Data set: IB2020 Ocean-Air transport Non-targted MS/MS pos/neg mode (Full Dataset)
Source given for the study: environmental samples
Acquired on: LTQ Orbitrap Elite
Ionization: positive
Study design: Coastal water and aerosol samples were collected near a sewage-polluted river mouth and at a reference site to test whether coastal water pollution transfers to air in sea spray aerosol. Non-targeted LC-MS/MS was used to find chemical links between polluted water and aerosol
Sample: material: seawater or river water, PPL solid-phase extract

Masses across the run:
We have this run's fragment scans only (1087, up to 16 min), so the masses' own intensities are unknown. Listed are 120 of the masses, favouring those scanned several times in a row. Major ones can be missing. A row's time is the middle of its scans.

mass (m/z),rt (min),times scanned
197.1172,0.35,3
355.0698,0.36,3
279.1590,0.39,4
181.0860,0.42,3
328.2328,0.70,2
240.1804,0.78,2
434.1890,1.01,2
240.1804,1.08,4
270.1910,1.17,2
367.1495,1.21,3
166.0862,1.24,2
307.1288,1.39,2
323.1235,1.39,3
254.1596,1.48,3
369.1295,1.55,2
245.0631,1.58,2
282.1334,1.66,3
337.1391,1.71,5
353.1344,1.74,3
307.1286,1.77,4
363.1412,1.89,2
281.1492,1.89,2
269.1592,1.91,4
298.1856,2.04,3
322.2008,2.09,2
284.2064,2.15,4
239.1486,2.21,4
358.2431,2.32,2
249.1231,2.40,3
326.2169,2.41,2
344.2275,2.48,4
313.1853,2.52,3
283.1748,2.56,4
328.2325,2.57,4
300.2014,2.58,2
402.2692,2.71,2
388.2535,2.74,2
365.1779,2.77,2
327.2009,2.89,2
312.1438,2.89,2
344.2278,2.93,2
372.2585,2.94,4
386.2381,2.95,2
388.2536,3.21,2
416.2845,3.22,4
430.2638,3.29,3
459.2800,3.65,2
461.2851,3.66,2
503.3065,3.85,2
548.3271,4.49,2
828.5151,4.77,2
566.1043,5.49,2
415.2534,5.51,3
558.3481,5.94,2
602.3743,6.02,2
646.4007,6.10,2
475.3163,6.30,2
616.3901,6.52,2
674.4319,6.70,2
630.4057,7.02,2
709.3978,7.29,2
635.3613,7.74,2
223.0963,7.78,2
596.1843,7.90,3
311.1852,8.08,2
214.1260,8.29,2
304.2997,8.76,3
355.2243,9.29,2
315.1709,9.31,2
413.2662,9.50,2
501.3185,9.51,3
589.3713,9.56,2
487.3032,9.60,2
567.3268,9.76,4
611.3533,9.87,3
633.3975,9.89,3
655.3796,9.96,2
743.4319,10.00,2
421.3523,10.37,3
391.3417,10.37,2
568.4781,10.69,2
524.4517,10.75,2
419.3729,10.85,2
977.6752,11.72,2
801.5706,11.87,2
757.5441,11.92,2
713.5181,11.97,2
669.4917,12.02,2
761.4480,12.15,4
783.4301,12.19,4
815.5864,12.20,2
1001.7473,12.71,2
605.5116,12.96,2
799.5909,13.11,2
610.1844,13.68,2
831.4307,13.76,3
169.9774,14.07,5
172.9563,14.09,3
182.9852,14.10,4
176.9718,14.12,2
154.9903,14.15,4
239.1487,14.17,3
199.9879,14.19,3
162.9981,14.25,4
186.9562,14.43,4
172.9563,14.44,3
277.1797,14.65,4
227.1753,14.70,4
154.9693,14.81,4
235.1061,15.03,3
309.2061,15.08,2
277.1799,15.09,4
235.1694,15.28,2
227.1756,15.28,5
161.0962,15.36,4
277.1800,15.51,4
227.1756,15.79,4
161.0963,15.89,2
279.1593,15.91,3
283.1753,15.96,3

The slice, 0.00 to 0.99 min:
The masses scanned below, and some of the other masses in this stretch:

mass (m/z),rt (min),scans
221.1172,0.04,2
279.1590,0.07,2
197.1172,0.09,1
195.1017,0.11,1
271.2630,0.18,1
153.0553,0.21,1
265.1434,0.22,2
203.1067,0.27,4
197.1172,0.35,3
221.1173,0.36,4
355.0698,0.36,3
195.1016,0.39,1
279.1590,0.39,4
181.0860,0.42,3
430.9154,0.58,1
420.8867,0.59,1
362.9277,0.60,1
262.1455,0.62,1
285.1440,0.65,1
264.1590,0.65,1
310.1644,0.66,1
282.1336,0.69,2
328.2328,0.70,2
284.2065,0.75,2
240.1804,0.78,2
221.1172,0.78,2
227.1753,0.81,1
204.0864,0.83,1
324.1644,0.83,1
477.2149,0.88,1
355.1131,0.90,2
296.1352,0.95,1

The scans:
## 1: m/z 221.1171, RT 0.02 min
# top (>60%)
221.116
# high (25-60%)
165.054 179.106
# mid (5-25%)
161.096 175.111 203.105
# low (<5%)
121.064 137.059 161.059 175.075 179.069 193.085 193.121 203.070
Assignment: Composition C13H17O3+; not identified further. Confidence 1.00.
Assigned peaks:
  121.064 C8H9O+ (loss of C5H8O2)
  137.059 C8H9O2+ (loss of C5H8O)
  161.059 C10H9O2+ (loss of C3H8O)
  161.096 C11H13O+ (loss of C2H4O2)
  165.054 C9H9O3+ (loss of C4H8)
  175.075 C11H11O2+ (loss of C2H6O)
  175.111 C12H15O+ (loss of CH2O2)
  179.069 C10H11O3+ (loss of C3H6)
  179.106 C11H15O2+ (loss of C2H2O)
  193.085 C11H13O3+ (loss of C2H4)
  193.121 C12H17O2+ (loss of CO)
  203.105 C13H15O2+ (loss of H2O)
  221.116 C13H17O3+ precursor

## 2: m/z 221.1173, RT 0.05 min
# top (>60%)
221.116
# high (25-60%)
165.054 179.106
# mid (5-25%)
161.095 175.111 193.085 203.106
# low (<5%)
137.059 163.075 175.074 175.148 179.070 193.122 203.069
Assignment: Composition C13H17O3+; not identified further. Confidence 1.00.
Assigned peaks:
  137.059 C8H9O2+ (loss of C5H8O)
  161.095 C11H13O+ (loss of C2H4O2)
  163.075 C10H11O2+ (loss of C3H6O)
  165.054 C9H9O3+ (loss of C4H8)
  175.074 C11H11O2+ (loss of C2H6O)
  175.111 C12H15O+ (loss of CH2O2)
  179.070 C10H11O3+ (loss of C3H6)
  179.106 C11H15O2+ (loss of C2H2O)
  193.085 C11H13O3+ (loss of C2H4)
  193.122 C12H17O2+ (loss of CO)
  203.106 C13H15O2+ (loss of H2O)
  221.116 C13H17O3+ precursor

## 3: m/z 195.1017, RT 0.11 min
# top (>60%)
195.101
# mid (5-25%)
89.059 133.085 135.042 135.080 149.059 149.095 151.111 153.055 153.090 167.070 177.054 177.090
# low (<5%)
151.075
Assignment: Ion C11H15O3+, likely [M+H]+ of C11H14O3; structure open. Confidence 0.96.
Assigned peaks:
  135.080 C9H11O+ (loss of C2H4O2)
  149.059 C9H9O2+ (loss of C2H6O)
  149.095 C10H13O+ (loss of CH2O2)
  151.075 C9H11O2+ (loss of C2H4O)
  151.111 C10H15O+ (loss of CO2)
  153.055 C8H9O3+ (loss of C3H6)
  153.090 C9H13O2+ (loss of C2H2O)
  167.070 C9H11O3+ (loss of C2H4)
  177.090 C11H13O2+ (loss of H2O)
  195.101 C11H15O3+ precursor

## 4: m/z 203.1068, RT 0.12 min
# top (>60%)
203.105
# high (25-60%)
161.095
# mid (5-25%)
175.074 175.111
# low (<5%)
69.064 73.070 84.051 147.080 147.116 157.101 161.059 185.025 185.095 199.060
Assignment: Composition C13H15O2+; not identified further. Confidence 1.00.
Assigned peaks:
  147.080 C10H11O+ (loss of C3H4O)
  147.116 C11H15+ (loss of C2O2)
  157.101 C12H13+ (loss of CH2O2)
  161.059 C10H9O2+ (loss of C3H6)
  161.095 C11H13O+ (loss of C2H2O)
  175.074 C11H11O2+ (loss of C2H4)
  175.111 C12H15O+ (loss of CO)
  185.095 C13H13O+ (loss of H2O)
  203.105 C13H15O2+ precursor

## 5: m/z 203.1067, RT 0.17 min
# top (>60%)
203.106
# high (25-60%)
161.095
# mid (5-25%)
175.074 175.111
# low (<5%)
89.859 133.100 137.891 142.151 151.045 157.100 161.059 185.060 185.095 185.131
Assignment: Composition C13H15O2+; not identified further. Confidence 1.00.
Assigned peaks:
  157.100 C12H13+ (loss of CH2O2)
  161.059 C10H9O2+ (loss of C3H6)
  161.095 C11H13O+ (loss of C2H2O)
  175.074 C11H11O2+ (loss of C2H4)
  175.111 C12H15O+ (loss of CO)
  185.095 C13H13O+ (loss of H2O)
  203.106 C13H15O2+ precursor

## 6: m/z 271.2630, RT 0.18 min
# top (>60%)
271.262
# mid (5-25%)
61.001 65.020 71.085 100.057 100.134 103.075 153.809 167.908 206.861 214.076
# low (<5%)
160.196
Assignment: Best ion formula, uncertain: C17H35O2+.

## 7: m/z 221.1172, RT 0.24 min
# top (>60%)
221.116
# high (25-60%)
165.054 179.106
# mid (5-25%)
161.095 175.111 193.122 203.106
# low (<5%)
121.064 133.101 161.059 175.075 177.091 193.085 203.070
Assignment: Composition C13H17O3+; not identified further. Confidence 1.00.
Assigned peaks:
  121.064 C8H9O+ (loss of C5H8O2)
  161.059 C10H9O2+ (loss of C3H8O)
  161.095 C11H13O+ (loss of C2H4O2)
  165.054 C9H9O3+ (loss of C4H8)
  175.075 C11H11O2+ (loss of C2H6O)
  175.111 C12H15O+ (loss of CH2O2)
  177.091 C11H13O2+ (loss of C2H4O)
  179.106 C11H15O2+ (loss of C2H2O)
  193.085 C11H13O3+ (loss of C2H4)
  193.122 C12H17O2+ (loss of CO)
  203.106 C13H15O2+ (loss of H2O)
  221.116 C13H17O3+ precursor

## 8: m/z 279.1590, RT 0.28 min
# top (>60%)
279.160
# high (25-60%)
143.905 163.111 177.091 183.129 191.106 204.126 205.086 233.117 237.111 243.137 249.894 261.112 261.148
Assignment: Composition C16H23O4+; not identified further. Confidence 0.99.
Assigned peaks:
  163.111 C11H15O+ (loss of C5H8O3)
  177.091 C11H13O2+ (loss of C5H10O2)
  191.106 C12H15O2+ (loss of C4H8O2)
  205.086 C12H13O3+ (loss of C4H10O)
  233.117 C14H17O3+ (loss of C2H6O)
  237.111 C13H17O4+ (loss of C3H6)
  243.137 C16H19O2+ (loss of 2 H2O)
  261.148 C16H21O3+ (loss of H2O)
  279.160 C16H23O4+ precursor
Chance of each structure:
  Pestaloficiol H, CC(C)=CC=C1C2=C(CC(O)C1O)C(=O)CC(C)(C)O2 as [M+H]+, p=12%
  Pestaloficiol B, CC1(C)CC(=O)C2=C(O1)C1(CC1C(C)(C)O)C(O)C(O)C2 as [M+H-H2O]+, p=5%
  something else, p=83%

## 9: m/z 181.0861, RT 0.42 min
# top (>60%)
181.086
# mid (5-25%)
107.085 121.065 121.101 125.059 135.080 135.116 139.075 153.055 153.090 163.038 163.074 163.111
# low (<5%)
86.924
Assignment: Ion C10H13O3+, likely [M+H]+ of C10H12O3; structure open. Confidence 0.84.
Assigned peaks:
  107.085 C8H11+ (loss of C2H2O3)
  121.065 C8H9O+ (loss of C2H4O2)
  125.059 C7H9O2+ (loss of C3H4O)
  135.080 C9H11O+ (loss of CH2O2)
  139.075 C8H11O2+ (loss of C2H2O)
  153.055 C8H9O3+ (loss of C2H4)
  153.090 C9H13O2+ (loss of CO)
  163.074 C10H11O2+ (loss of H2O)
  181.086 C10H13O3+ precursor

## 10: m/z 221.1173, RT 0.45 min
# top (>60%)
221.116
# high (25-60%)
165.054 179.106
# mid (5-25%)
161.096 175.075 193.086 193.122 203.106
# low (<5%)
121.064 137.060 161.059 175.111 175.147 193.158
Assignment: Composition C13H17O3+; not identified further. Confidence 1.00.
Assigned peaks:
  121.064 C8H9O+ (loss of C5H8O2)
  137.060 C8H9O2+ (loss of C5H8O)
  161.059 C10H9O2+ (loss of C3H8O)
  161.096 C11H13O+ (loss of C2H4O2)
  165.054 C9H9O3+ (loss of C4H8)
  175.075 C11H11O2+ (loss of C2H6O)
  175.111 C12H15O+ (loss of CH2O2)
  179.106 C11H15O2+ (loss of C2H2O)
  193.086 C11H13O3+ (loss of C2H4)
  193.122 C12H17O2+ (loss of CO)
  203.106 C13H15O2+ (loss of H2O)
  221.116 C13H17O3+ precursor

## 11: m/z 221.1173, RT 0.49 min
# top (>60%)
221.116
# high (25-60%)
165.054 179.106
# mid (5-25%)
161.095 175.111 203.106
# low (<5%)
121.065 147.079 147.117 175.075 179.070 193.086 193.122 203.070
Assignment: Composition C13H17O3+; not identified further. Confidence 1.00.
Assigned peaks:
  121.065 C8H9O+ (loss of C5H8O2)
  147.079 C10H11O+ (loss of C3H6O2)
  147.117 C11H15+ (loss of C2H2O3)
  161.095 C11H13O+ (loss of C2H4O2)
  165.054 C9H9O3+ (loss of C4H8)
  175.075 C11H11O2+ (loss of C2H6O)
  175.111 C12H15O+ (loss of CH2O2)
  179.070 C10H11O3+ (loss of C3H6)
  179.106 C11H15O2+ (loss of C2H2O)
  193.086 C11H13O3+ (loss of C2H4)
  193.122 C12H17O2+ (loss of CO)
  203.106 C13H15O2+ (loss of H2O)
  221.116 C13H17O3+ precursor

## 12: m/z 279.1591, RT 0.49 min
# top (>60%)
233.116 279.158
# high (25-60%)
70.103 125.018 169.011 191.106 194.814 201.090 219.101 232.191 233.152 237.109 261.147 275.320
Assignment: Composition C16H23O4+; not identified further. Confidence 0.99.
Assigned peaks:
  191.106 C12H15O2+ (loss of C4H8O2)
  201.090 C13H13O2+
  219.101 C13H15O3+ (loss of C3H8O)
  233.116 C14H17O3+ (loss of C2H6O)
  233.152 C15H21O2+ (loss of CH2O2)
  261.147 C16H21O3+ (loss of H2O)
  279.158 C16H23O4+ precursor

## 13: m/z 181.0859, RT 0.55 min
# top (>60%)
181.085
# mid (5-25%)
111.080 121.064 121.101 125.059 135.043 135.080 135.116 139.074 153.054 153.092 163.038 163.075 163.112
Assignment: Ion C10H13O3+, likely [M+H]+ of C10H12O3; structure open. Confidence 0.83.
Assigned peaks:
  111.080 C7H11O+ (loss of C3H2O2)
  121.064 C8H9O+ (loss of C2H4O2)
  125.059 C7H9O2+ (loss of C3H4O)
  135.043 C8H7O2+ (loss of C2H6O)
  135.080 C9H11O+ (loss of CH2O2)
  139.074 C8H11O2+ (loss of C2H2O)
  153.054 C8H9O3+ (loss of C2H4)
  163.075 C10H11O2+ (loss of H2O)
  181.085 C10H13O3+ precursor

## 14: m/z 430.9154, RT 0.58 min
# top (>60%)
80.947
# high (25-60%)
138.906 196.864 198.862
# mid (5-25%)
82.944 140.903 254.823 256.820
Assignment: Likely salt cluster ion. Confidence 0.80.

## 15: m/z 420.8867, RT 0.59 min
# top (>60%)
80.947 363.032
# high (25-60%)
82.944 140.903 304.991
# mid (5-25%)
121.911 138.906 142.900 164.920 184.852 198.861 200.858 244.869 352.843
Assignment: Likely inorganic or metal-containing ion. Confidence 0.80.

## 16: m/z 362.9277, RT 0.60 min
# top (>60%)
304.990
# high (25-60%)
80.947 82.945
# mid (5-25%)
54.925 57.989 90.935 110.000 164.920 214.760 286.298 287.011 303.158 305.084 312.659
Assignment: Likely salt cluster ion. Confidence 0.80.

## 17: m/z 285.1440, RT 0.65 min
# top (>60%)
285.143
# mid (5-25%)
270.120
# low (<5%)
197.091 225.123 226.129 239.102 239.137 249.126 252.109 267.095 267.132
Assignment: [M+H]+ of C13H20N2O5; best candidate, uncertain: Palythene, CC=CNC1=C(OC)C(=NCC(=O)O)CC(O)(CO)C1. Confidence 0.61. Likely class: Carboxylic acids and derivatives.
Assigned peaks:
  197.091 C9H13N2O3+ (loss of C4H8O2)
  225.123 C11H17N2O3+ (loss of C2H4O2)
  239.102 C11H15N2O4+ (loss of C2H6O)
  239.137 C12H19N2O3+ (loss of CH2O2)
  252.109 C12H16N2O4+•
  267.132 C13H19N2O4+ (loss of H2O)
  270.120 C12H18N2O5+•
  285.143 C13H21N2O5+ precursor
Chance of each structure for C13H20N2O5 [M+H]+:
  Palythene, CC=CNC1=C(OC)C(=NCC(=O)O)CC(O)(CO)C1, p=61%
  CC=C(NC1=C(OC)C(=NC)CC(O)(CO)C1)C(=O)O (in silico), p=4%
  COC1=C(NCC(=O)O)CCCCCC1=NCC(=O)O, p=3%
  something else, p=32%

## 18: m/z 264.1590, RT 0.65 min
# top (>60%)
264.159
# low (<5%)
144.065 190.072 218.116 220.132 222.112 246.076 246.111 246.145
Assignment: Composition C15H22NO3+; not identified further.

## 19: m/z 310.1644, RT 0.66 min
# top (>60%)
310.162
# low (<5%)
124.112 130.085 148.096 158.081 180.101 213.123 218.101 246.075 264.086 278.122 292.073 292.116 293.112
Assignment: Best ion formula, uncertain: C16H24NO5+. The call may need more than this one scan. Confidence 0.67.
Assigned peaks:
  124.112 C8H14N+ (loss of C8H10O5)
  130.085 C6H12NO2+ (loss of C10H12O3)
  148.096 C6H14NO3+ (loss of C10H10O2)
  158.081 C7H12NO3+ (loss of C9H12O2)
  180.101 C10H14NO2+ (loss of C6H10O3)
  218.101 C9H16NO5+ (loss of C7H8)
  310.162 C16H24NO5+ precursor

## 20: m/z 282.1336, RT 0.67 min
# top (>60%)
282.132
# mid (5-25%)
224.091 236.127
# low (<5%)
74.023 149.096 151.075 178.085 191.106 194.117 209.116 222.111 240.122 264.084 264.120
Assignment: Ion C14H20NO5+, likely [M+H]+ of C14H19NO5; structure open. Confidence 0.94.
Assigned peaks:
  74.023 C2H4NO2+
  149.096 C10H13O+ (loss of C4H7NO4)
  151.075 C9H11O2+ (loss of C5H9NO3)
  178.085 C10H12NO2+ (loss of C4H8O3)
  191.106 C12H15O2+ (loss of C2H5NO3)
  194.117 C11H16NO2+ (loss of C3H4O3)
  209.116 C12H17O3+ (loss of C2H3NO2)
  222.111 C12H16NO3+ (loss of C2H4O2)
  224.091 C11H14NO4+ (loss of C3H6O)
  236.127 C13H18NO3+ (loss of CH2O2)
  240.122 C12H18NO4+ (loss of C2H2O)
  282.132 C14H20NO5+ precursor
Chance of each structure for C14H19NO5 [M+H]+:
  CC(=O)C=CC=C(C)C1CNC(C(=O)O)C1CC(=O)O (in silico), p=22%
  something else, p=78%

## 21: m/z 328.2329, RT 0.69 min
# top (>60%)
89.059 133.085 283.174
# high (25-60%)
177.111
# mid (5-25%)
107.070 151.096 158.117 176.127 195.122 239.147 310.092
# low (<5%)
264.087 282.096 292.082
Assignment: [M+NH4]+ of C14H30O7; best candidate, uncertain: CCOCCOCCOCCOCCOCCOCCO. Confidence 0.60. Likely class: Organooxygen compounds.
Assigned peaks:
  89.059 C4H9O2+
  107.070 C4H11O3+
  151.096 C6H15O4+ (loss of C8H19NO3)
  158.117 C8H16NO2+
  176.127 C8H18NO3+
  177.111 C8H17O4+
  195.122 C8H19O5+ (loss of C6H15NO2)
  283.174 C12H27O7+ (loss of C2H7N)
Chance of each structure for C14H30O7 [M+NH4]+:
  CCOCCOCCOCCOCCOCCOCCO, p=60%
  something else, p=40%

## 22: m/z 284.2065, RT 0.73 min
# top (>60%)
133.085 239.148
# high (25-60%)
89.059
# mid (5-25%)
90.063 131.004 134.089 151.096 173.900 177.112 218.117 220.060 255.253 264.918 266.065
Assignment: Ion C12H30NO6+, likely [M+NH4]+ of C12H26O6; structure open. A better scan would help confirm this. Confidence 0.81.
Assigned peaks:
  89.059 C4H9O2+
  151.096 C6H15O4+ (loss of C6H15NO2)
  239.148 C10H23O6+ (loss of C2H7N)

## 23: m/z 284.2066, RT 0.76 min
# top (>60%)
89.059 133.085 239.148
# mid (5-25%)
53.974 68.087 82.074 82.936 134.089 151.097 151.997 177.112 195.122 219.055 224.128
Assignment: Ion C12H30NO6+, likely [M+NH4]+ of C12H26O6; structure open. Confidence 0.91. Likely class: Organooxygen compounds.
Assigned peaks:
  89.059 C4H9O2+
  151.097 C6H15O4+ (loss of C6H15NO2)
  195.122 C8H19O5+ (loss of C4H11NO)
  239.148 C10H23O6+ (loss of C2H7N)
Chance of each structure for C12H26O6 [M+NH4]+:
  3,6,9,12,15-Pentaoxaheptadecan-1-ol, CCOCCOCCOCCOCCOCCO, p=51%
  something else, p=49%

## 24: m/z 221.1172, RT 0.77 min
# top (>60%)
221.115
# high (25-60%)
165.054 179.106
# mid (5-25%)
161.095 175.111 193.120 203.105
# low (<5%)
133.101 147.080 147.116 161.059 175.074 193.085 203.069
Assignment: Composition C13H17O3+; not identified further. Confidence 1.00.
Assigned peaks:
  147.080 C10H11O+ (loss of C3H6O2)
  147.116 C11H15+ (loss of C2H2O3)
  161.059 C10H9O2+ (loss of C3H8O)
  161.095 C11H13O+ (loss of C2H4O2)
  165.054 C9H9O3+ (loss of C4H8)
  175.074 C11H11O2+ (loss of C2H6O)
  175.111 C12H15O+ (loss of CH2O2)
  179.106 C11H15O2+ (loss of C2H2O)
  193.085 C11H13O3+ (loss of C2H4)
  203.105 C13H15O2+ (loss of H2O)
  221.115 C13H17O3+ precursor

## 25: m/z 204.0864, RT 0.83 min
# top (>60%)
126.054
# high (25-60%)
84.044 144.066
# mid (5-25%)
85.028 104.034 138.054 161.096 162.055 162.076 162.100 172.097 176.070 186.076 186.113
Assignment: Losses from the precursor: H2O to 186.076, C2H2O to 162.076, C2H4O2 to 144.066. Tentative formulas, best first: C8H14NO5+, score 0.93. Assuming C8H14NO5+: assigned product ions: 186.076 C8H12NO4+, 162.076 C6H12NO4+, 144.066 C6H10NO3+, 138.054 C7H8NO2+, 126.054 C6H8NO2+, 104.034 C3H6NO3+, 85.028 C4H5O2+, 84.044 C4H6NO+. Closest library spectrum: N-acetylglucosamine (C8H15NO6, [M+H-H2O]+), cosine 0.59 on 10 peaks; too weak to name it.

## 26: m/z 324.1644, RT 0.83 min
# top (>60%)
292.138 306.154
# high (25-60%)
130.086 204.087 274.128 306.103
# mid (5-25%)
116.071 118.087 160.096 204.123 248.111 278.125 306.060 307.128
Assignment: Ion C13H26NO8+, likely [M+H]+ of C13H25NO8; structure open. Confidence 0.78.
Assigned peaks:
  116.071 C5H10NO2+
  118.087 C5H12NO2+
  130.086 C6H12NO2+ (loss of C7H14O6)
  160.096 C7H14NO3+ (loss of C6H12O5)
  204.087 C8H14NO5+ (loss of C5H12O3)
  204.123 C9H18NO4+ (loss of C4H8O4)
  274.128 C12H20NO6+
  292.138 C12H22NO7+ (loss of CH4O)
  306.154 C13H24NO7+ (loss of H2O)

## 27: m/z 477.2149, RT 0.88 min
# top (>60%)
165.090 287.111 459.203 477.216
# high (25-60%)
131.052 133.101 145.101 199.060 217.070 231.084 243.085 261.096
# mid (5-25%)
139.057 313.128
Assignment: Losses from the precursor: H2O to 459.203. Fragments with one fitting formula: 165.090 C10H13O2+, 145.101 C11H13+. Tentative formulas, best first: C22H37O9S+, score 0.24.

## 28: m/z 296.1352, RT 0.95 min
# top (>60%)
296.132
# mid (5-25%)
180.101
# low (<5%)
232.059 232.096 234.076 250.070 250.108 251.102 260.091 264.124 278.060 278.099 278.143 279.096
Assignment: Unassigned.

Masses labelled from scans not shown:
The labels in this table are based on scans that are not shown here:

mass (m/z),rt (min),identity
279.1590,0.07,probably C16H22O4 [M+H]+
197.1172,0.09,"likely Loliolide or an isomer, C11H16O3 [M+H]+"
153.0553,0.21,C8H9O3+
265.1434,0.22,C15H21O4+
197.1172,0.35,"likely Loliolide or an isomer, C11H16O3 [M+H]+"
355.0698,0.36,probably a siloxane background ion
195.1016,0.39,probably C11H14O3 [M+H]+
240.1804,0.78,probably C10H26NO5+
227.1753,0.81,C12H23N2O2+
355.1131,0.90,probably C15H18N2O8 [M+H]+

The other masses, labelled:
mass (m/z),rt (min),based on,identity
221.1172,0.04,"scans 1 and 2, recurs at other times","C13H17O3+ (perhaps background, or a peak's tail)"
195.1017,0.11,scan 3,probably C11H14O3 [M+H]+
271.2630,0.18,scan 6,tentatively C17H35O2+
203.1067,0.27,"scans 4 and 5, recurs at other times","C13H15O2+ (perhaps background, or a peak's tail)"
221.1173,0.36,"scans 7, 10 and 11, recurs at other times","C13H17O3+ (perhaps background, or a peak's tail)"
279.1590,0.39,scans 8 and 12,C16H23O4+
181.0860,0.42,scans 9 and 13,probably C10H12O3 [M+H]+
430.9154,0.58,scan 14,probably a salt cluster ion
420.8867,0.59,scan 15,probably an inorganic or metal-containing ion
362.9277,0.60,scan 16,probably a salt cluster ion
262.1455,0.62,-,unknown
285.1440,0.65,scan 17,"tentatively Palythene, C13H20N2O5 [M+H]+"
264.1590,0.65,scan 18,probably C15H22NO3+
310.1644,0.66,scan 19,tentatively C16H24NO5+
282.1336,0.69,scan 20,probably C14H19NO5 [M+H]+
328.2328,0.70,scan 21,"tentatively CCOCCOCCOCCOCCOCCOCCO, C14H30O7 [M+NH4]+, usually a lab contaminant"
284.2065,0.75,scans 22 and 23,probably C12H26O6 [M+NH4]+
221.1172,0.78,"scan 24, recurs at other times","C13H17O3+ (perhaps background, or a peak's tail)"
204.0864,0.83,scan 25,unknown
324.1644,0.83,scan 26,probably C13H25NO8 [M+H]+
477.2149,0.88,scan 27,unknown
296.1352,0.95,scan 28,unknown